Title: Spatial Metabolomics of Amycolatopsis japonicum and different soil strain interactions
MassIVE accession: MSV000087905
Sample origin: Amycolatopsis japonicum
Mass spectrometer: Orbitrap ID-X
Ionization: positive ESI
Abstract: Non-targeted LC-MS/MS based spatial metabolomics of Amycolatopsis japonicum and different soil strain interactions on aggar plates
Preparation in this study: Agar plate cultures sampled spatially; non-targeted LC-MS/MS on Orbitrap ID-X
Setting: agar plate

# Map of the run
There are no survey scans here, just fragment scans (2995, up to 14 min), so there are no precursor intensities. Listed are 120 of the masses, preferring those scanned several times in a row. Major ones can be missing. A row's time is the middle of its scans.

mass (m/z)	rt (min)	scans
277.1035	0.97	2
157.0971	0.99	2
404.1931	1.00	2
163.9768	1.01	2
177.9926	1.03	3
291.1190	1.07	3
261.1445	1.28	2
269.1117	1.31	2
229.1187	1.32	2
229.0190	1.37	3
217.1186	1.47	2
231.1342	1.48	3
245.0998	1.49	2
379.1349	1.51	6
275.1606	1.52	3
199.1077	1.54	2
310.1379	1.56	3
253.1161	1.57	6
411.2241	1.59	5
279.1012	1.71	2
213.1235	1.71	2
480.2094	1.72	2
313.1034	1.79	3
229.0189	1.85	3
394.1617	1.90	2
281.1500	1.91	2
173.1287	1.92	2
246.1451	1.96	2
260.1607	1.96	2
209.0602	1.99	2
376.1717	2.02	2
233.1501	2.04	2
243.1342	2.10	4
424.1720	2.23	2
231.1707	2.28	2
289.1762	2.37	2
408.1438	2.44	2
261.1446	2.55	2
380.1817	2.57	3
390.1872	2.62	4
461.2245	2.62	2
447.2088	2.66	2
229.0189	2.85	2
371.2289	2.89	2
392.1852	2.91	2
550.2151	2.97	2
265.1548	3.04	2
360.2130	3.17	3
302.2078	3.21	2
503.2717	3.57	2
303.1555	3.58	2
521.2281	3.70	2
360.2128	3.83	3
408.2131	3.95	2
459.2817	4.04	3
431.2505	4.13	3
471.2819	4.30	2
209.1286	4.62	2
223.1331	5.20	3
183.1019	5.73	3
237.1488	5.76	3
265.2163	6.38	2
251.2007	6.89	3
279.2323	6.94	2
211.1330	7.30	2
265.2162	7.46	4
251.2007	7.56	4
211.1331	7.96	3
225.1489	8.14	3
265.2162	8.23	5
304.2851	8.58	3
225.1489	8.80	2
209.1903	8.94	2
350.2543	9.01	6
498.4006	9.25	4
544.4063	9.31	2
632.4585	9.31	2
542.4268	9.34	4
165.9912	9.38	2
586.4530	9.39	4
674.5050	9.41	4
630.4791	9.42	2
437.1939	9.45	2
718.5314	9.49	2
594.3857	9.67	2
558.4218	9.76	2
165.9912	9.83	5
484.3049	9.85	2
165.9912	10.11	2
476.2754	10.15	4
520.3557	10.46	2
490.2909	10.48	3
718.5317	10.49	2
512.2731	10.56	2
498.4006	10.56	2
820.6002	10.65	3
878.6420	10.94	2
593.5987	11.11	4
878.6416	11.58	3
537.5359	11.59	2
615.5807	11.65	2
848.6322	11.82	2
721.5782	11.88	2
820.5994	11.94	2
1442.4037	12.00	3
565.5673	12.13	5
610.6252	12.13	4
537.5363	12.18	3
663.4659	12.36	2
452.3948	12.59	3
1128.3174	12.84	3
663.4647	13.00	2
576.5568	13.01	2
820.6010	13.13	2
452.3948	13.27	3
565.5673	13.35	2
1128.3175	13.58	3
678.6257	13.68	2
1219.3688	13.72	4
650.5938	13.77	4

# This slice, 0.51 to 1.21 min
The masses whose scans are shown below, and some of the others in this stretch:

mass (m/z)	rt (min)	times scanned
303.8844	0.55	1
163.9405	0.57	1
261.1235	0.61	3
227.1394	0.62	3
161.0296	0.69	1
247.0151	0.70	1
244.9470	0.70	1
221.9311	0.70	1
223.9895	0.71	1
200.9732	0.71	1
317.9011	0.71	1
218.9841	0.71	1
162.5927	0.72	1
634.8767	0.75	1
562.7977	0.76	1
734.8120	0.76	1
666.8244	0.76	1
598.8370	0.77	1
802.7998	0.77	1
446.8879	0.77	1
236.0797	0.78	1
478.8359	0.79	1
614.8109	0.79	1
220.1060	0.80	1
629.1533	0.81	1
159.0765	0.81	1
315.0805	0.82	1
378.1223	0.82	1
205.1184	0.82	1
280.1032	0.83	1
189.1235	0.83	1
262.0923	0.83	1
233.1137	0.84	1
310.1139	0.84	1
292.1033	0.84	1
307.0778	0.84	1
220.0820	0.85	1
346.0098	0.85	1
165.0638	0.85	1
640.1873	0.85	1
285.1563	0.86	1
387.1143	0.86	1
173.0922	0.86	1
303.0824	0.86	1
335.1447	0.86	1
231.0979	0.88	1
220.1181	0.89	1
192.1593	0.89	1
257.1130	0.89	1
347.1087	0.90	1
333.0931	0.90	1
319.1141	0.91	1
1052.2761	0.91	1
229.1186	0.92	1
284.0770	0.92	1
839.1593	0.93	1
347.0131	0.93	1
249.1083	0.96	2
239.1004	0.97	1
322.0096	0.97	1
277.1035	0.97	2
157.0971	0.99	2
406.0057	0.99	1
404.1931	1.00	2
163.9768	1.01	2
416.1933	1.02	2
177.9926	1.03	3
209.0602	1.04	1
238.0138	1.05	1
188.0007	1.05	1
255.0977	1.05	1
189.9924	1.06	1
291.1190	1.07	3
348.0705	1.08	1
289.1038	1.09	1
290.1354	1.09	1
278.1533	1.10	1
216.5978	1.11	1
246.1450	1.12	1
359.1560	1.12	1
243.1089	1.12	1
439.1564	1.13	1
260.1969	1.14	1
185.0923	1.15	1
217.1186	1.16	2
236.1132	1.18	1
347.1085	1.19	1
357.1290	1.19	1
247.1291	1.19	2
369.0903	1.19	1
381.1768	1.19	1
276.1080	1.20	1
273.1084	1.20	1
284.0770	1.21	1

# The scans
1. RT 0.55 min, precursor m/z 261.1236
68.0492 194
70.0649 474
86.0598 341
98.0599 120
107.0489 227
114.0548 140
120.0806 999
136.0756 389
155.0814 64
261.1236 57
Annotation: Composition C14H17N2O3+; not identified further. (p = 1.00).
Peak formulas, by exact mass:
  261.1236 C14H17N2O3+ (precursor)
  155.0814 C7H11N2O2+ (loss of C7H6O)
  136.0756 C8H10NO+ (loss of C6H7NO2)
  120.0806 C8H10N+ (loss of C6H7NO3)
  114.0548 C5H8NO2+ (loss of C9H9NO)
  107.0489 C7H7O+ (loss of C7H10N2O2)
  98.0599 C5H8NO+ (loss of C9H9NO2)
  86.0598 C4H8NO+ (loss of C10H9NO2)
  70.0649 C4H8N+ (loss of C10H9NO3)
  68.0492 C4H6N+ (loss of C10H11NO3)

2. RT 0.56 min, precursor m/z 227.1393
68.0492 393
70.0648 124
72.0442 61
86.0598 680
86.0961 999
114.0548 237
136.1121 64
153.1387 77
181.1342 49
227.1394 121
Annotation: Formula C11H18N2O3, ion [M+H]+. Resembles cyclo(L-Leu-L-4-Hyp) (CC(C)CC1NC(=O)C2CC(O)CN2C1=O) but not peak for peak; possibly an isomer.
Peak formulas, by exact mass:
  227.1394 C11H19N2O3+ (precursor)
  181.1342 C10H17N2O+ (loss of CH2O2)
  153.1387 C9H17N2+ (loss of C2H2O3)
  136.1121 C9H14N+ (loss of C2H5NO3)
  114.0548 C5H8NO2+ (loss of C6H11NO)
  86.0961 C5H12N+ (loss of C6H7NO3)
  86.0598 C4H8NO+ (loss of C7H11NO2)
  72.0442 C3H6NO+ (loss of C8H13NO2)
  70.0648 C4H8N+ (loss of C7H11NO3)
  68.0492 C4H6N+ (loss of C7H13NO3)

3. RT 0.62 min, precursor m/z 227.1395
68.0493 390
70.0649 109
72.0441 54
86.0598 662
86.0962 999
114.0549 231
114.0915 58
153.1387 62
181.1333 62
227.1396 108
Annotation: Formula C11H18N2O3, ion [M+H]+. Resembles cyclo(L-Leu-L-4-Hyp) (CC(C)CC1NC(=O)C2CC(O)CN2C1=O) but not peak for peak; possibly an isomer.
Peak formulas, by exact mass:
  227.1396 C11H19N2O3+ (precursor)
  181.1333 C10H17N2O+ (loss of CH2O2)
  153.1387 C9H17N2+ (loss of C2H2O3)
  114.0915 C6H12NO+ (loss of C5H7NO2)
  114.0549 C5H8NO2+ (loss of C6H11NO)
  86.0962 C5H12N+ (loss of C6H7NO3)
  86.0598 C4H8NO+ (loss of C7H11NO2)
  68.0493 C4H6N+ (loss of C7H13NO3)

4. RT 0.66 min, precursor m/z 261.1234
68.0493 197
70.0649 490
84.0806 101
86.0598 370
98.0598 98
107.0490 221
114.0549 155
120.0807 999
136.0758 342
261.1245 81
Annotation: C14H17N2O3+; most likely C14H16N2O3 as [M+H]+. No structure assigned. (p = 0.94). Likely class: Carboxylic acids and derivatives.
Peak formulas, by exact mass:
  261.1245 C14H17N2O3+ (precursor)
  136.0758 C8H10NO+ (loss of C6H7NO2)
  120.0807 C8H10N+ (loss of C6H7NO3)
  114.0549 C5H8NO2+ (loss of C9H9NO)
  107.0490 C7H7O+ (loss of C7H10N2O2)
  98.0598 C5H8NO+ (loss of C9H9NO2)
  86.0598 C4H8NO+ (loss of C10H9NO2)
  84.0806 C5H10N+ (loss of C9H7NO3)
  70.0649 C4H8N+ (loss of C10H9NO3)
  68.0493 C4H6N+ (loss of C10H11NO3)

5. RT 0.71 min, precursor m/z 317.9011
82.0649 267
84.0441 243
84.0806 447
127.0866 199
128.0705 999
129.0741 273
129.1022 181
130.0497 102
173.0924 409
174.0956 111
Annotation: Low-mass fragments fit 84.0806 C5H10N+, 84.0441 C4H6NO+, 82.0649 C5H8N+.

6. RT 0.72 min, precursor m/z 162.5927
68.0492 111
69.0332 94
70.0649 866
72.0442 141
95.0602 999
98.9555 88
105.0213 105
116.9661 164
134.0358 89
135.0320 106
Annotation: Not annotated.

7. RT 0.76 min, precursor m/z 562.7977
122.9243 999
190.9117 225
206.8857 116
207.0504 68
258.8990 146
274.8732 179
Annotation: Likely inorganic or metal-containing ion. (p = 0.80)

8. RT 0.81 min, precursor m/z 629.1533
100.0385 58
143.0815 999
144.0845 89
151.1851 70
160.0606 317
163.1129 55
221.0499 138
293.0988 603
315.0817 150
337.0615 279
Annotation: Low-mass fragments fit 160.0606 C6H10NO4+, 143.0815 C6H11N2O2+.

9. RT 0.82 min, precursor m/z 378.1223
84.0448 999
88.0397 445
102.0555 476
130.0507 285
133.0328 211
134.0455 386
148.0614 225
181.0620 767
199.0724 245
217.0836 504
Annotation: Low-mass fragments fit 148.0614 C6H6N5+, 102.0555 C4H8NO2+, 88.0397 C3H6NO2+, 84.0448 C4H6NO+.

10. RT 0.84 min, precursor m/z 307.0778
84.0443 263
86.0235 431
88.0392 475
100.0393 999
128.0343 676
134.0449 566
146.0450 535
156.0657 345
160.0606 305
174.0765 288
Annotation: C10H15N2O9+; most likely C10H14N2O9 as [M+H]+. No structure assigned. (p = 0.95).
Peak formulas, by exact mass:
  174.0765 C7H12NO4+ (loss of C3H3NO5)
  160.0606 C6H10NO4+ (loss of C4H5NO5)
  156.0657 C7H10NO3+ (loss of C3H5NO6)
  146.0450 C5H8NO4+ (loss of C5H7NO5)
  134.0449 C4H8NO4+ (loss of C6H7NO5)
  128.0343 C5H6NO3+ (loss of C5H9NO6)
  100.0393 C4H6NO2+
  88.0392 C3H6NO2+
  86.0235 C3H4NO2+
  84.0443 C4H6NO+
Ranked candidates for C10H14N2O9 [M+H]+:
  O=C(O)CC(NCC(=O)NC(CC(=O)O)C(=O)O)C(=O)O, p=0.13
  O=C(O)CC(NC1OC1NC(CC(=O)O)C(=O)O)C(=O)O, p=0.04
  none of these, p=0.83

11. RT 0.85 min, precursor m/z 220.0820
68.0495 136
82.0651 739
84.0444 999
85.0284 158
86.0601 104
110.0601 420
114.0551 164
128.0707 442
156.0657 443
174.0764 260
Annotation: [M+H]+ of C8H13NO6; best candidate, uncertain: 2-(1-carboxyethylamino)pentanedioic acid, CC(NC(CCC(=O)O)C(=O)O)C(=O)O. (p = 0.56).
Peak formulas, by exact mass:
  174.0764 C7H12NO4+ (loss of CH2O2)
  156.0657 C7H10NO3+ (loss of CH2O2 + H2O)
  128.0707 C6H10NO2+ (loss of C2H4O4)
  114.0551 C5H8NO2+ (loss of C3H6O4)
  110.0601 C6H8NO+ (loss of C2H6O5)
  86.0601 C4H8NO+ (loss of C4H6O5)
  85.0284 C4H5O2+ (loss of C4H9NO4)
  84.0444 C4H6NO+ (loss of C4H8O5)
  82.0651 C5H8N+ (loss of C3H6O6)
  68.0495 C4H6N+ (loss of C4H8O6)
Ranked candidates for C8H13NO6 [M+H]+:
  2-(1-carboxyethylamino)pentanedioic acid, CC(NC(CCC(=O)O)C(=O)O)C(=O)O, p=0.56
  none of these, p=0.44

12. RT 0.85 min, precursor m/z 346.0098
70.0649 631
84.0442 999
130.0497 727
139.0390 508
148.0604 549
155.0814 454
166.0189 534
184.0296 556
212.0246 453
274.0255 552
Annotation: Probably not a sample metabolite as such: iron adduct ion, FeC10H14N2O8+. This scan alone may not settle the call. (p = 0.84)

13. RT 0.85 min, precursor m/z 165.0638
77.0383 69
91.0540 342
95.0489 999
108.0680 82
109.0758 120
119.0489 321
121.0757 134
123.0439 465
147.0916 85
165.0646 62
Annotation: Low-mass fragments fit 123.0439 C7H7O2+, 121.0757 C7H9N2+, 109.0758 C6H9N2+, 95.0489 C6H7O+, 91.0540 C7H7+, 77.0383 C6H5+.

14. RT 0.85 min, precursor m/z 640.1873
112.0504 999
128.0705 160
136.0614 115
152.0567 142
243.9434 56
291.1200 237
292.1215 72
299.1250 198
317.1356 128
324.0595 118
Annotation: Composition C22H35N5O15P+; not identified further. (p = 0.99).
Peak formulas, by exact mass:
  324.0595 C9H15N3O8P+
  317.1356 C11H26O8P+
  299.1250 C11H24O7P+
  291.1200 C9H24O8P+
  152.0567 C5H6N5O+
  136.0614 C5H6N5+
  128.0705 C6H10NO2+
  112.0504 C4H6N3O+

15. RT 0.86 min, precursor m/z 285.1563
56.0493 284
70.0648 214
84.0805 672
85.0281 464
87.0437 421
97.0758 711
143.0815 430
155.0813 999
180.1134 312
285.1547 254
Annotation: Ion formula probably C12H21N4O4+. (p = 0.57).
Peak formulas, by exact mass:
  285.1547 C12H21N4O4+ (precursor)
  180.1134 C9H14N3O+ (loss of C3H7NO3)
  155.0813 C7H11N2O2+ (loss of C5H10N2O2)
  143.0815 C6H11N2O2+ (loss of C6H10N2O2)
  97.0758 C5H9N2+ (loss of C7H12N2O4)
  87.0437 C4H7O2+ (loss of C8H14N4O2)
  85.0281 C4H5O2+
  84.0805 C5H10N+
  70.0648 C4H8N+
  56.0493 C3H6N+
Ranked candidates for C12H20N4O4 [M+H]+:
  1-(3,5,7-triacetyl-1,3,5,7-tetrazocan-1-yl)ethanone, CC(=O)N1CN(C(C)=O)CN(C(C)=O)CN(C(C)=O)C1, p=0.21
  none of these, p=0.79

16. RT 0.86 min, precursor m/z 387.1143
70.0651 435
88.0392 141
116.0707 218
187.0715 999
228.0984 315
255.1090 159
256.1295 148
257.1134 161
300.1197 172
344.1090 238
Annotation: Ranked ion formulas (unconfirmed): C16H24N2O5PS+ 0.14; C14H19N4O9+ 0.09. Precursor loses HNCO to 344.1090. Low-mass fragments fit 116.0707 C5H10NO2+, 88.0392 C3H6NO2+, 70.0651 C4H8N+.

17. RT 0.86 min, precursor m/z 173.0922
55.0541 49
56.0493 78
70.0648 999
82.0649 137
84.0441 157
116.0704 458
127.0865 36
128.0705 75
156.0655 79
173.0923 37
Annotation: Composition C7H13N2O3+; not identified further. (p = 1.00).
Peak formulas, by exact mass:
  173.0923 C7H13N2O3+ (precursor)
  156.0655 C7H10NO3+ (loss of NH3)
  128.0705 C6H10NO2+ (loss of CH3NO)
  116.0704 C5H10NO2+ (loss of C2H3NO)
  84.0441 C4H6NO+ (loss of C3H7NO2)
  82.0649 C5H8N+ (loss of C2H5NO3)
  70.0648 C4H8N+ (loss of C3H5NO3)
  56.0493 C3H6N+ (loss of C4H7NO3)
  55.0541 C4H7+ (loss of C3H6N2O3)

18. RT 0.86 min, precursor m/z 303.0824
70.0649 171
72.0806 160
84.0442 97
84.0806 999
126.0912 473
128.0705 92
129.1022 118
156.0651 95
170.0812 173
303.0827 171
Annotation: Formula only (level 4): C11H14N2O8, [M+H]+.
Peak formulas, by exact mass:
  303.0827 C11H15N2O8+ (precursor)
  170.0812 C8H12NO3+ (loss of C3H3NO5)
  156.0651 C7H10NO3+ (loss of C4H5NO5)
  128.0705 C6H10NO2+ (loss of C5H5NO6)
  126.0912 C7H12NO+ (loss of C4H3NO7)
  84.0806 C5H10N+
  84.0442 C4H6NO+
  72.0806 C4H10N+
  70.0649 C4H8N+

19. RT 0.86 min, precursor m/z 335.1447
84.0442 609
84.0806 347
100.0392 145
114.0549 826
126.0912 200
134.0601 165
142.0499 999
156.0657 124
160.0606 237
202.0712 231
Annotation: C13H23N2O8+; most likely C13H22N2O8 as [M+H]+. No structure assigned. (p = 0.86).
Peak formulas, by exact mass:
  202.0712 C8H12NO5+ (loss of C5H11NO3)
  160.0606 C6H10NO4+ (loss of C7H13NO4)
  156.0657 C7H10NO3+ (loss of C6H13NO5)
  142.0499 C6H8NO3+ (loss of C7H15NO5)
  134.0601 C8H8NO+
  126.0912 C7H12NO+
  114.0549 C5H8NO2+
  100.0392 C4H6NO2+
  84.0806 C5H10N+
  84.0442 C4H6NO+
Ranked candidates for C13H22N2O8 [M+H]+:
  5,7-Di-N-acetyl-legionaminic acid, CC(=O)NC(C(C)O)C1OC(O)(C(=O)O)CC(O)C1NC(C)=O, p=0.16
  none of these, p=0.84

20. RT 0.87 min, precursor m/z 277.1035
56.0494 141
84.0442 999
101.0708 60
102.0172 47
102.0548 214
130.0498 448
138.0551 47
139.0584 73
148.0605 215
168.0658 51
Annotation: [M+H]+ of C10H16N2O7; a weak lead is Glu-glu, NC(CCC(=O)O)C(=O)NC(CCC(=O)O)C(=O)O or something close to it. (p = 0.66). Likely class: Carboxylic acids and derivatives.
Peak formulas, by exact mass:
  168.0658 C8H10NO3+ (loss of C2H7NO4)
  148.0605 C5H10NO4+ (loss of C5H7NO3)
  138.0551 C7H8NO2+ (loss of C3H9NO5)
  130.0498 C5H8NO3+ (loss of C5H9NO4)
  102.0548 C4H8NO2+ (loss of C6H9NO5)
  101.0708 C4H9N2O+ (loss of C6H8O6)
  84.0442 C4H6NO+ (loss of C6H11NO6)
  56.0494 C3H6N+

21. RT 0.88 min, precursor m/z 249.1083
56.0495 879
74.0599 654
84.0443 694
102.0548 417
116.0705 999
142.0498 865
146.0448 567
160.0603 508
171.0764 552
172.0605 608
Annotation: C9H17N2O6+; most likely C9H16N2O6 as [M+H]+. No structure assigned. (p = 0.94). Likely class: Carboxylic acids and derivatives.
Peak formulas, by exact mass:
  172.0605 C7H10NO4+ (loss of C2H7NO2)
  171.0764 C7H11N2O3+ (loss of C2H6O3)
  160.0603 C6H10NO4+ (loss of C3H7NO2)
  146.0448 C5H8NO4+ (loss of C4H9NO2)
  142.0498 C6H8NO3+ (loss of C3H9NO3)
  116.0705 C5H10NO2+ (loss of C4H7NO4)
  102.0548 C4H8NO2+ (loss of C5H9NO4)
  84.0443 C4H6NO+ (loss of C5H11NO5)
  74.0599 C3H8NO+ (loss of C6H9NO5)
  56.0495 C3H6N+ (loss of C6H11NO6)

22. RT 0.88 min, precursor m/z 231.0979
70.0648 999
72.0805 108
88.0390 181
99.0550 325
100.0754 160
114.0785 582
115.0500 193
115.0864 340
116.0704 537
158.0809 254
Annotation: Comes out with scan 21, and the two masses fit one molecule, C9H16N2O6, as [M+H]+ there and [M+H-H2O]+ here. The ion is then C9H15N2O5+.
Peak formulas, by exact mass:
  158.0809 C7H12NO3+ (loss of C2H3NO2)
  116.0704 C5H10NO2+ (loss of C4H5NO3)
  115.0864 C5H11N2O+ (loss of C4H4O4)
  115.0500 C4H7N2O2+ (loss of C5H8O3)
  100.0754 C5H10NO+ (loss of C4H5NO4)
  99.0550 C4H7N2O+ (loss of C5H8O4)
  88.0390 C3H6NO2+ (loss of C6H9NO3)
  72.0805 C4H10N+ (loss of C5H5NO5)
  70.0648 C4H8N+ (loss of C5H7NO5)
Ranked candidates for C9H14N2O5 [M+H]+:
  Aspartyl-proline, NC(CC(=O)O)C(=O)N1CCCC1C(=O)O, p=0.18
  none of these, p=0.82

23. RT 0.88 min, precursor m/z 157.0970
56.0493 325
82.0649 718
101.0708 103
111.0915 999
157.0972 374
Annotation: C7H13N2O2+; most likely C7H12N2O2 as [M+H]+. No structure assigned. (p = 0.99).
Peak formulas, by exact mass:
  157.0972 C7H13N2O2+ (precursor)
  111.0915 C6H11N2+ (loss of CH2O2)
  101.0708 C4H9N2O+ (loss of C3H4O)
  82.0649 C5H8N+ (loss of C2H5NO2)
  56.0493 C3H6N+ (loss of C4H7NO2)
Ranked candidates for C7H12N2O2 [M+H]+:
  2-ethyl-1,4,5,6-tetrahydropyrimidine-6-carboxylic acid, CCC1=NCCC(C(=O)O)N1, p=0.15
  3,8-diazabicyclo[3.2.1]octane-2-carboxylic acid, O=C(O)C1NCC2CCC1N2, p=0.05
  none of these, p=0.80

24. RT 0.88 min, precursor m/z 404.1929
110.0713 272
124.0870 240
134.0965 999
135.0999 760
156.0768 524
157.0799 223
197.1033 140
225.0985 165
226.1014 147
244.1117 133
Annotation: [M+H]+ of C19H25N5O5; a weak lead is CNC(Cc1ccccc1)C(=O)NC(CNC(Cc1c[nH]cn1)C(=O)O)C(=O)O or something close to it. (p = 0.62).
Peak formulas, by exact mass:
  225.0985 C9H13N4O3+ (loss of C10H13NO2)
  197.1033 C8H13N4O2+
  156.0768 C6H10N3O2+
  134.0965 C9H12N+
  124.0870 C6H10N3+
  110.0713 C5H8N3+

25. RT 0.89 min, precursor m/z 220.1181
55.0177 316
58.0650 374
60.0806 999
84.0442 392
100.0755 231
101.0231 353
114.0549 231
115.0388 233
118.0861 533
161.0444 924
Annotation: C9H18NO5+; most likely C9H17NO5 as [M+H]+. No structure assigned. (p = 0.84).
Peak formulas, by exact mass:
  161.0444 C6H9O5+ (loss of C3H9N)
  118.0861 C5H12NO2+ (loss of C4H6O3)
  115.0388 C5H7O3+ (loss of C4H11NO2)
  114.0549 C5H8NO2+ (loss of C4H10O3)
  101.0231 C4H5O3+ (loss of C5H13NO2)
  100.0755 C5H10NO+ (loss of C4H8O4)
  84.0442 C4H6NO+ (loss of C5H12O4)
  60.0806 C3H10N+ (loss of C6H8O5)
  58.0650 C3H8N+ (loss of C6H10O5)
  55.0177 C3H3O+ (loss of C6H15NO4)

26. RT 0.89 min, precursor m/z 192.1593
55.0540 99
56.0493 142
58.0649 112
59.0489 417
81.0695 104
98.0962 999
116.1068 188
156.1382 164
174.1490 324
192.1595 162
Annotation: Level 2: Triisopropanolamine | C9H21NO3 | [M+H]+ | CC(O)CN(CC(C)O)CC(C)O A positional isomer or stereoisomer could give the same spectrum.
Peak formulas, by exact mass:
  192.1595 C9H22NO3+ (precursor)
  174.1490 C9H20NO2+ (loss of H2O)
  156.1382 C9H18NO+ (loss of 2 H2O)
  116.1068 C6H14NO+ (loss of C3H8O2)
  98.0962 C6H12N+
  81.0695 C6H9+
  59.0489 C3H7O+ (loss of C6H15NO2)
  58.0649 C3H8N+ (loss of C6H14O3)
  56.0493 C3H6N+
  55.0540 C4H7+

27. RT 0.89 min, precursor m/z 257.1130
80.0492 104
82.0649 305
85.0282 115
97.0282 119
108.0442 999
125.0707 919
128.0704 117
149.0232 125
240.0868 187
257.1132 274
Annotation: Composition C11H17N2O5+; not identified further. (p = 1.00).
Peak formulas, by exact mass:
  257.1132 C11H17N2O5+ (precursor)
  240.0868 C11H14NO5+ (loss of NH3)
  149.0232 C8H5O3+
  128.0704 C6H10NO2+ (loss of C5H7NO3)
  125.0707 C6H9N2O+ (loss of C5H8O4)
  108.0442 C6H6NO+ (loss of C5H11NO4)
  97.0282 C5H5O2+ (loss of C6H12N2O3)
  85.0282 C4H5O2+ (loss of C7H12N2O3)
  82.0649 C5H8N+ (loss of C6H9NO5)
  80.0492 C5H6N+ (loss of C6H11NO5)

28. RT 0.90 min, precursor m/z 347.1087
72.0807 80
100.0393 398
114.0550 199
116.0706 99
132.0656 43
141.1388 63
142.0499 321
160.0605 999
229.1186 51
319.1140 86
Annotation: Ion formula probably C13H19N2O9+. (p = 0.56).
Peak formulas, by exact mass:
  319.1140 C12H19N2O8+ (loss of CO)
  229.1186 C10H17N2O4+ (loss of C3H2O5)
  160.0605 C6H10NO4+ (loss of C7H9NO5)
  142.0499 C6H8NO3+
  132.0656 C5H10NO3+
  116.0706 C5H10NO2+
  114.0550 C5H8NO2+
  100.0393 C4H6NO2+
  72.0807 C4H10N+

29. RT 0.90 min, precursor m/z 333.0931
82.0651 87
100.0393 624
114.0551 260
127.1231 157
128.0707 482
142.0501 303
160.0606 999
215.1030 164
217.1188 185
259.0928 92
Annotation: C12H17N2O9+; most likely C12H16N2O9 as [M+H]+. No structure assigned. (p = 0.78).
Peak formulas, by exact mass:
  259.0928 C10H15N2O6+ (loss of C2H2O3)
  217.1188 C9H17N2O4+ (loss of C3O5)
  215.1030 C9H15N2O4+ (loss of C3H2O5)
  160.0606 C6H10NO4+ (loss of C6H7NO5)
  142.0501 C6H8NO3+ (loss of C6H9NO6)
  128.0707 C6H10NO2+
  114.0551 C5H8NO2+
  100.0393 C4H6NO2+
  82.0651 C5H8N+
Ranked candidates for C12H16N2O9 [M+H]+:
  O=C(O)CC(C(=O)O)N1CCN(C(CC(=O)O)C(=O)O)C(=O)C1 (in silico), p=0.20
  none of these, p=0.80

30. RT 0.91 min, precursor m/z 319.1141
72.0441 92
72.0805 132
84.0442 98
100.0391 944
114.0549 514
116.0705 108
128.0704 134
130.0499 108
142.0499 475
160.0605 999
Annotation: Composition C12H19N2O8+; not identified further. (p = 1.00).
Peak formulas, by exact mass:
  160.0605 C6H10NO4+ (loss of C6H9NO4)
  142.0499 C6H8NO3+ (loss of C6H11NO5)
  130.0499 C5H8NO3+ (loss of C7H11NO5)
  128.0704 C6H10NO2+ (loss of C6H9NO6)
  116.0705 C5H10NO2+
  114.0549 C5H8NO2+
  100.0391 C4H6NO2+
  84.0442 C4H6NO+
  72.0805 C4H10N+
  72.0441 C3H6NO+

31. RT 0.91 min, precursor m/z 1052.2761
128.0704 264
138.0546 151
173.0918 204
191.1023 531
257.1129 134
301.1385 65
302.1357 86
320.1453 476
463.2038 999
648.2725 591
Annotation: [M+H]+ of C35H55N7O26P2; a weak lead is CC(=O)NC1C(OP(=O)(O)OP(=O)(O)OCC2OC(n3ccc(O)nc3=O)C(O)C2O)OC(CO)C(O)C1OC(C)C(=O)NC(C)C(=O)NC(CCC(=O)NC(CCCC(N)C(=O)O)C(=O)O)C(=O)O or something close to it. (p = 0.52).
Peak formulas, by exact mass:
  191.1023 C7H15N2O4+
  128.0704 C6H10NO2+
Ranked candidates for C35H55N7O26P2 [M+H]+:
  CC(=O)NC1C(OP(=O)(O)OP(=O)(O)OCC2OC(n3ccc(O)nc3=O)C(O)C2O)OC(CO)C(O)C1OC(C)C(=O)NC(C)C(=O)NC(CCC(=O)NC(CCCC(N)C(=O)O)C(=O)O)C(=O)O, p=0.40
  none of these, p=0.60

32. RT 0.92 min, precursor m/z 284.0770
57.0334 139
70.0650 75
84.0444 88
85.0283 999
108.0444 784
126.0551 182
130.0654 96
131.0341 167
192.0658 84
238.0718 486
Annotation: Composition C12H14NO7+; not identified further. (p = 0.99).
Peak formulas, by exact mass:
  192.0658 C10H10NO3+ (loss of C2H4O4)
  131.0341 C5H7O4+ (loss of C7H7NO3)
  130.0654 C9H8N+ (loss of C3H6O7)
  126.0551 C6H8NO2+ (loss of C6H6O5)
  108.0444 C6H6NO+ (loss of C6H8O6)
  85.0283 C4H5O2+ (loss of C8H9NO5)
  84.0444 C4H6NO+
  70.0650 C4H8N+
  57.0334 C3H5O+

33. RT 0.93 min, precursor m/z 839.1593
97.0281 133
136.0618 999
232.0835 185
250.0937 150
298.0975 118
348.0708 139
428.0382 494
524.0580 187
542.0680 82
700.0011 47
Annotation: Low-mass fragments fit 136.0618 C5H6N5+, 97.0281 C5H5O2+.

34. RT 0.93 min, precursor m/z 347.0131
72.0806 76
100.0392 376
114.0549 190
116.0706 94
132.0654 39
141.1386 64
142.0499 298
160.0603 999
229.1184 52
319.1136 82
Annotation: Low-mass fragments fit 142.0499 C6H8NO3+, 141.1386 C8H17N2+, 116.0706 C5H10NO2+, 114.0549 C5H8NO2+, 100.0392 C4H6NO2+, 72.0806 C4H10N+.

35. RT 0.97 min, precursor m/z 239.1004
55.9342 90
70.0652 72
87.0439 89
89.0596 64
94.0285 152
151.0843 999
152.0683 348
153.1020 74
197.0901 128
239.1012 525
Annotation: Best structure, with high confidence: 2,5-Bis(acetylamino)pentanoic acid, CC(=O)NCCCC(NC(C)=O)C(=O)O (C9H16N2O4, [M+Na]+). (p = 0.92).
Peak formulas, by exact mass:
  239.1012 C9H16N2NaO4+ (precursor)
  197.0901 C7H14N2NaO3+ (loss of C2H2O)
  153.1020 C8H13N2O+ (loss of CH3NaO3)
  152.0683 C6H11NNaO2+ (loss of C3H5NO2)
  151.0843 C6H12N2NaO+ (loss of C3H4O3)
  94.0285 C5H4NO+
  89.0596 C4H9O2+ (loss of C5H7N2NaO2)
  87.0439 C4H7O2+ (loss of C5H9N2NaO2)
  70.0652 C4H8N+ (loss of C5H8NNaO4)
Ranked candidates for C9H16N2O4 [M+Na]+:
  2,5-Bis(acetylamino)pentanoic acid, CC(=O)NCCCC(NC(C)=O)C(=O)O, p=0.92
  none of these, p=0.08

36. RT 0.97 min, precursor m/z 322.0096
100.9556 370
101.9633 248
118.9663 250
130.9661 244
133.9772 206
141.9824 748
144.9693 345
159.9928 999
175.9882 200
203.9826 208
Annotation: Likely inorganic or metal-containing ion. (p = 0.80)

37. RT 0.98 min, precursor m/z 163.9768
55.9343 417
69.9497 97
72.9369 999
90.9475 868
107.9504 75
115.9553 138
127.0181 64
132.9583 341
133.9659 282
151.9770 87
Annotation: Likely inorganic or metal-containing ion. (p = 0.80)

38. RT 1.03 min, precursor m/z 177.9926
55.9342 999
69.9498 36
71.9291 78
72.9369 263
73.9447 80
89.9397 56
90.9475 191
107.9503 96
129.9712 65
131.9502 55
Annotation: Likely inorganic or metal-containing ion. (p = 0.80)

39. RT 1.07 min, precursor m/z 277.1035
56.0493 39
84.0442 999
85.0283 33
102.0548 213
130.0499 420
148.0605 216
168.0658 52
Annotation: Putatively .gamma.-Glutamyl-L-glutamic Acid (C10H16N2O7, [M+H]+): NC(CCC(=O)NC(CCC(=O)O)C(=O)O)C(=O)O.
Peak formulas, by exact mass:
  168.0658 C8H10NO3+ (loss of C2H7NO4)
  148.0605 C5H10NO4+ (*NC(CCC(=O)O)C(=O)O)
  130.0499 C5H8NO3+ (*C(=O)CCC(N)C(=O)O)
  102.0548 C4H8NO2+ (*CCC(N)C(=O)O)
  85.0283 C4H5O2+ (loss of C6H12N2O5)
  84.0442 C4H6NO+ (loss of C6H11NO6)
  56.0493 C3H6N+

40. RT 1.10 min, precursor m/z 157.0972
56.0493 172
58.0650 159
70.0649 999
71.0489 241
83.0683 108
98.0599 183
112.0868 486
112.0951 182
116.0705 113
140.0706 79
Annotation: C7H13N2O2+; most likely C7H12N2O2 as [M+H]+. No structure assigned. (p = 0.86).
Peak formulas, by exact mass:
  140.0706 C7H10NO2+ (loss of NH3)
  116.0705 C5H10NO2+ (loss of C2H3N)
  98.0599 C5H8NO+ (loss of C2H5NO)
  71.0489 C4H7O+ (loss of C3H6N2O)
  70.0649 C4H8N+ (loss of C3H5NO2)
  58.0650 C3H8N+ (loss of C4H5NO2)
  56.0493 C3H6N+ (loss of C4H7NO2)

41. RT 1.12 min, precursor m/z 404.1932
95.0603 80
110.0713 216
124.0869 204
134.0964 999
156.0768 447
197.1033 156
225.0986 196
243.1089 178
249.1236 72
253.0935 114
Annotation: [M+H]+ of C19H25N5O5; a weak lead is CNC(Cc1ccccc1)C(=O)NC(CNC(Cc1c[nH]cn1)C(=O)O)C(=O)O or something close to it. (p = 0.68). Likely class: Carboxylic acids and derivatives.
Peak formulas, by exact mass:
  253.0935 C10H13N4O4+ (loss of C9H13NO)
  249.1236 C13H17N2O3+ (loss of C6H9N3O2)
  243.1089 C9H15N4O4+ (loss of C10H11NO)
  225.0986 C9H13N4O3+ (loss of C10H13NO2)
  197.1033 C8H13N4O2+
  156.0768 C6H10N3O2+
  134.0964 C9H12N+
  124.0869 C6H10N3+
  110.0713 C5H8N3+
  95.0603 C5H7N2+

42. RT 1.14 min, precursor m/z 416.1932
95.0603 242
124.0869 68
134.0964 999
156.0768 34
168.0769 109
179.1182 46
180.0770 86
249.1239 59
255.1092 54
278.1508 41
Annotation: Ion formula probably C20H26N5O5+. (p = 0.73).
Peak formulas, by exact mass:
  255.1092 C10H15N4O4+ (loss of C10H11NO)
  249.1239 C13H17N2O3+ (loss of C7H9N3O2)
  180.0770 C8H10N3O2+
  179.1182 C10H15N2O+
  168.0769 C7H10N3O2+
  134.0964 C9H12N+
  124.0869 C6H10N3+
  95.0603 C5H7N2+

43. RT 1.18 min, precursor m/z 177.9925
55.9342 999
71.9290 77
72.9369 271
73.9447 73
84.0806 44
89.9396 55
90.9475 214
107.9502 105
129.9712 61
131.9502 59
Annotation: Likely inorganic or metal-containing ion. (p = 0.80)

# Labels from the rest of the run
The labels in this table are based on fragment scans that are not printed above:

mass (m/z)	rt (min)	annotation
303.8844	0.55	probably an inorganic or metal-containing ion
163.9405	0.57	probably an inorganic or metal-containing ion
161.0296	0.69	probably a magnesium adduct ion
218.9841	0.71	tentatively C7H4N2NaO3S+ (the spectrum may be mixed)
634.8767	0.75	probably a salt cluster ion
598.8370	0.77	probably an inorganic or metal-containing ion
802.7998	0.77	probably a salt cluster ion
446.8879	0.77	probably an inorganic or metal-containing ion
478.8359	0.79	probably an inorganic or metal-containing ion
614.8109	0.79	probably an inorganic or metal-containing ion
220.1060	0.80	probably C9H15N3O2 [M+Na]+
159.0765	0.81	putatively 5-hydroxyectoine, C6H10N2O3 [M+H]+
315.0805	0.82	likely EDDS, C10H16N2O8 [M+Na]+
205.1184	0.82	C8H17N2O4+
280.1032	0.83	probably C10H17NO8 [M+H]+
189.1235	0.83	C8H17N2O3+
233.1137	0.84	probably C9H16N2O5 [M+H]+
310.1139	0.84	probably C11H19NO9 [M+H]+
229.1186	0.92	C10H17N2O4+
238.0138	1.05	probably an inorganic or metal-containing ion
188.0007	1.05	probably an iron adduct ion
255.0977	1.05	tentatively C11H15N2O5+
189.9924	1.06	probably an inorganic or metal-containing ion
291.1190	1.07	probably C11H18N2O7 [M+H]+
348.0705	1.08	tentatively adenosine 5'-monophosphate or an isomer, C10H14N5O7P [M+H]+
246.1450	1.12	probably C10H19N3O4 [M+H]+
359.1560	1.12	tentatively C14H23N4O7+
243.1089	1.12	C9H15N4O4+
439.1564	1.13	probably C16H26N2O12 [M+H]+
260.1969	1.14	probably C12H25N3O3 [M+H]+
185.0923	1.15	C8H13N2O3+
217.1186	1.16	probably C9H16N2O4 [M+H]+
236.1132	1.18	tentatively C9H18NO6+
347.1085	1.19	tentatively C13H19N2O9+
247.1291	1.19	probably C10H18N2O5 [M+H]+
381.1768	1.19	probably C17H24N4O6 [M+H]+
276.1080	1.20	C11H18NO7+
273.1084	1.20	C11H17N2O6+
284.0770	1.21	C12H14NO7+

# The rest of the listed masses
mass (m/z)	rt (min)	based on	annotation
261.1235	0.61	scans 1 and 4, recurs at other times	probably C14H16N2O3 [M+H]+ (perhaps background, or a peak's tail)
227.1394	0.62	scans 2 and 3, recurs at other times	tentatively cyclo(L-Leu-L-4-Hyp) or an isomer, C11H18N2O3 [M+H]+ (perhaps background, or a peak's tail)
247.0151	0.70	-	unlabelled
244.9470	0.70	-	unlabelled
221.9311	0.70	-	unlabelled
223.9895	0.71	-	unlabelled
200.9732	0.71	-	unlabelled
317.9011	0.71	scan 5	unlabelled
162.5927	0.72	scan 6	unlabelled
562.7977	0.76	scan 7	probably an inorganic or metal-containing ion
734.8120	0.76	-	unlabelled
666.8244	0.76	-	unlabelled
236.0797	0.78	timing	probably [M+K]+ of the molecule that gives 220.1060 (C9H15N3O2)
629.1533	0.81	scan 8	unlabelled
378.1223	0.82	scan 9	unlabelled
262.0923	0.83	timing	probably [M+H-H2O]+ of the molecule that gives 280.1032 (C10H17NO8)
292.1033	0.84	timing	probably [M+H-H2O]+ of the molecule that gives 310.1139 (C11H19NO9)
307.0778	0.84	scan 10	probably C10H14N2O9 [M+H]+
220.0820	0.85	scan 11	tentatively 2-(1-carboxyethylamino)pentanedioic acid, C8H13NO6 [M+H]+
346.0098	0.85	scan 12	probably an iron adduct ion
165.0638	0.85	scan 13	unlabelled
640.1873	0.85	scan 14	C22H35N5O15P+
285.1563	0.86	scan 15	tentatively C12H21N4O4+
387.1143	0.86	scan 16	unlabelled
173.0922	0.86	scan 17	C7H13N2O3+
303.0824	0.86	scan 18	probably C11H14N2O8 [M+H]+
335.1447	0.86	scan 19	probably C13H22N2O8 [M+H]+
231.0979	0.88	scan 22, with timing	probably [M+H-H2O]+ of the molecule that gives 249.1083 (C9H16N2O6)
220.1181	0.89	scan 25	probably C9H17NO5 [M+H]+
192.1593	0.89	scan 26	putatively Triisopropanolamine, C9H21NO3 [M+H]+, usually a lab contaminant
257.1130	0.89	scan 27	C11H17N2O5+
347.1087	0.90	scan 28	tentatively C13H19N2O9+
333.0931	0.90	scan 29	probably C12H16N2O9 [M+H]+
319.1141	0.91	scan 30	C12H19N2O8+
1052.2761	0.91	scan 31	tentatively CC(=O)NC1C(OP(=O)(O)OP(=O)(O)OCC2OC(n3ccc(O)nc3=O)C(O)C2O)OC(CO)C(O)C1OC(C)C(=O)NC(C)C(=O)NC(CCC(=O)NC(CCCC(N)C(=O)O)C(=O)O)C(=O)O or an isomer, C35H55N7O26P2 [M+H]+
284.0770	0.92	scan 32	C12H14NO7+
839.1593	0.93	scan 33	unlabelled
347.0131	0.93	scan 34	unlabelled
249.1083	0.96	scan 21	probably C9H16N2O6 [M+H]+
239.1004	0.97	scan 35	2,5-Bis(acetylamino)pentanoic acid, C9H16N2O4 [M+Na]+
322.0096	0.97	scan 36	probably an inorganic or metal-containing ion
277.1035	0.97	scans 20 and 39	putatively .gamma.-Glutamyl-L-glutamic Acid, C10H16N2O7 [M+H]+
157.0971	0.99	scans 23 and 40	probably C7H12N2O2 [M+H]+
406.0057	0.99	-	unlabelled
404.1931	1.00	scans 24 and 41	tentatively CNC(Cc1ccccc1)C(=O)NC(CNC(Cc1c[nH]cn1)C(=O)O)C(=O)O or an isomer, C19H25N5O5 [M+H]+
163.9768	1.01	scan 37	probably an inorganic or metal-containing ion
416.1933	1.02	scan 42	tentatively C20H26N5O5+
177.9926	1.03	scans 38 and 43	probably an inorganic or metal-containing ion
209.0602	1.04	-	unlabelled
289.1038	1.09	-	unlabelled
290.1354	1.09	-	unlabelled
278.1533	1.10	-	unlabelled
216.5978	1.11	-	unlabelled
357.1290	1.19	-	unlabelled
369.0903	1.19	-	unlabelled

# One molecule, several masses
- At 0.80 min, 2 masses probably come from one molecule, C9H15N3O2: 220.1060 [M+Na]+ and 236.0797 [M+K]+.
- At 0.83 min, 2 masses probably come from one molecule, C10H17NO8: 280.1032 [M+H]+ and 262.0923 [M+H-H2O]+.
- At 0.84 min, 2 masses probably come from one molecule, C11H19NO9: 310.1139 [M+H]+ and 292.1033 [M+H-H2O]+.
- At 0.96 min, 2 masses probably come from one molecule, C9H16N2O6: 249.1083 [M+H]+ and 231.0979 [M+H-H2O]+.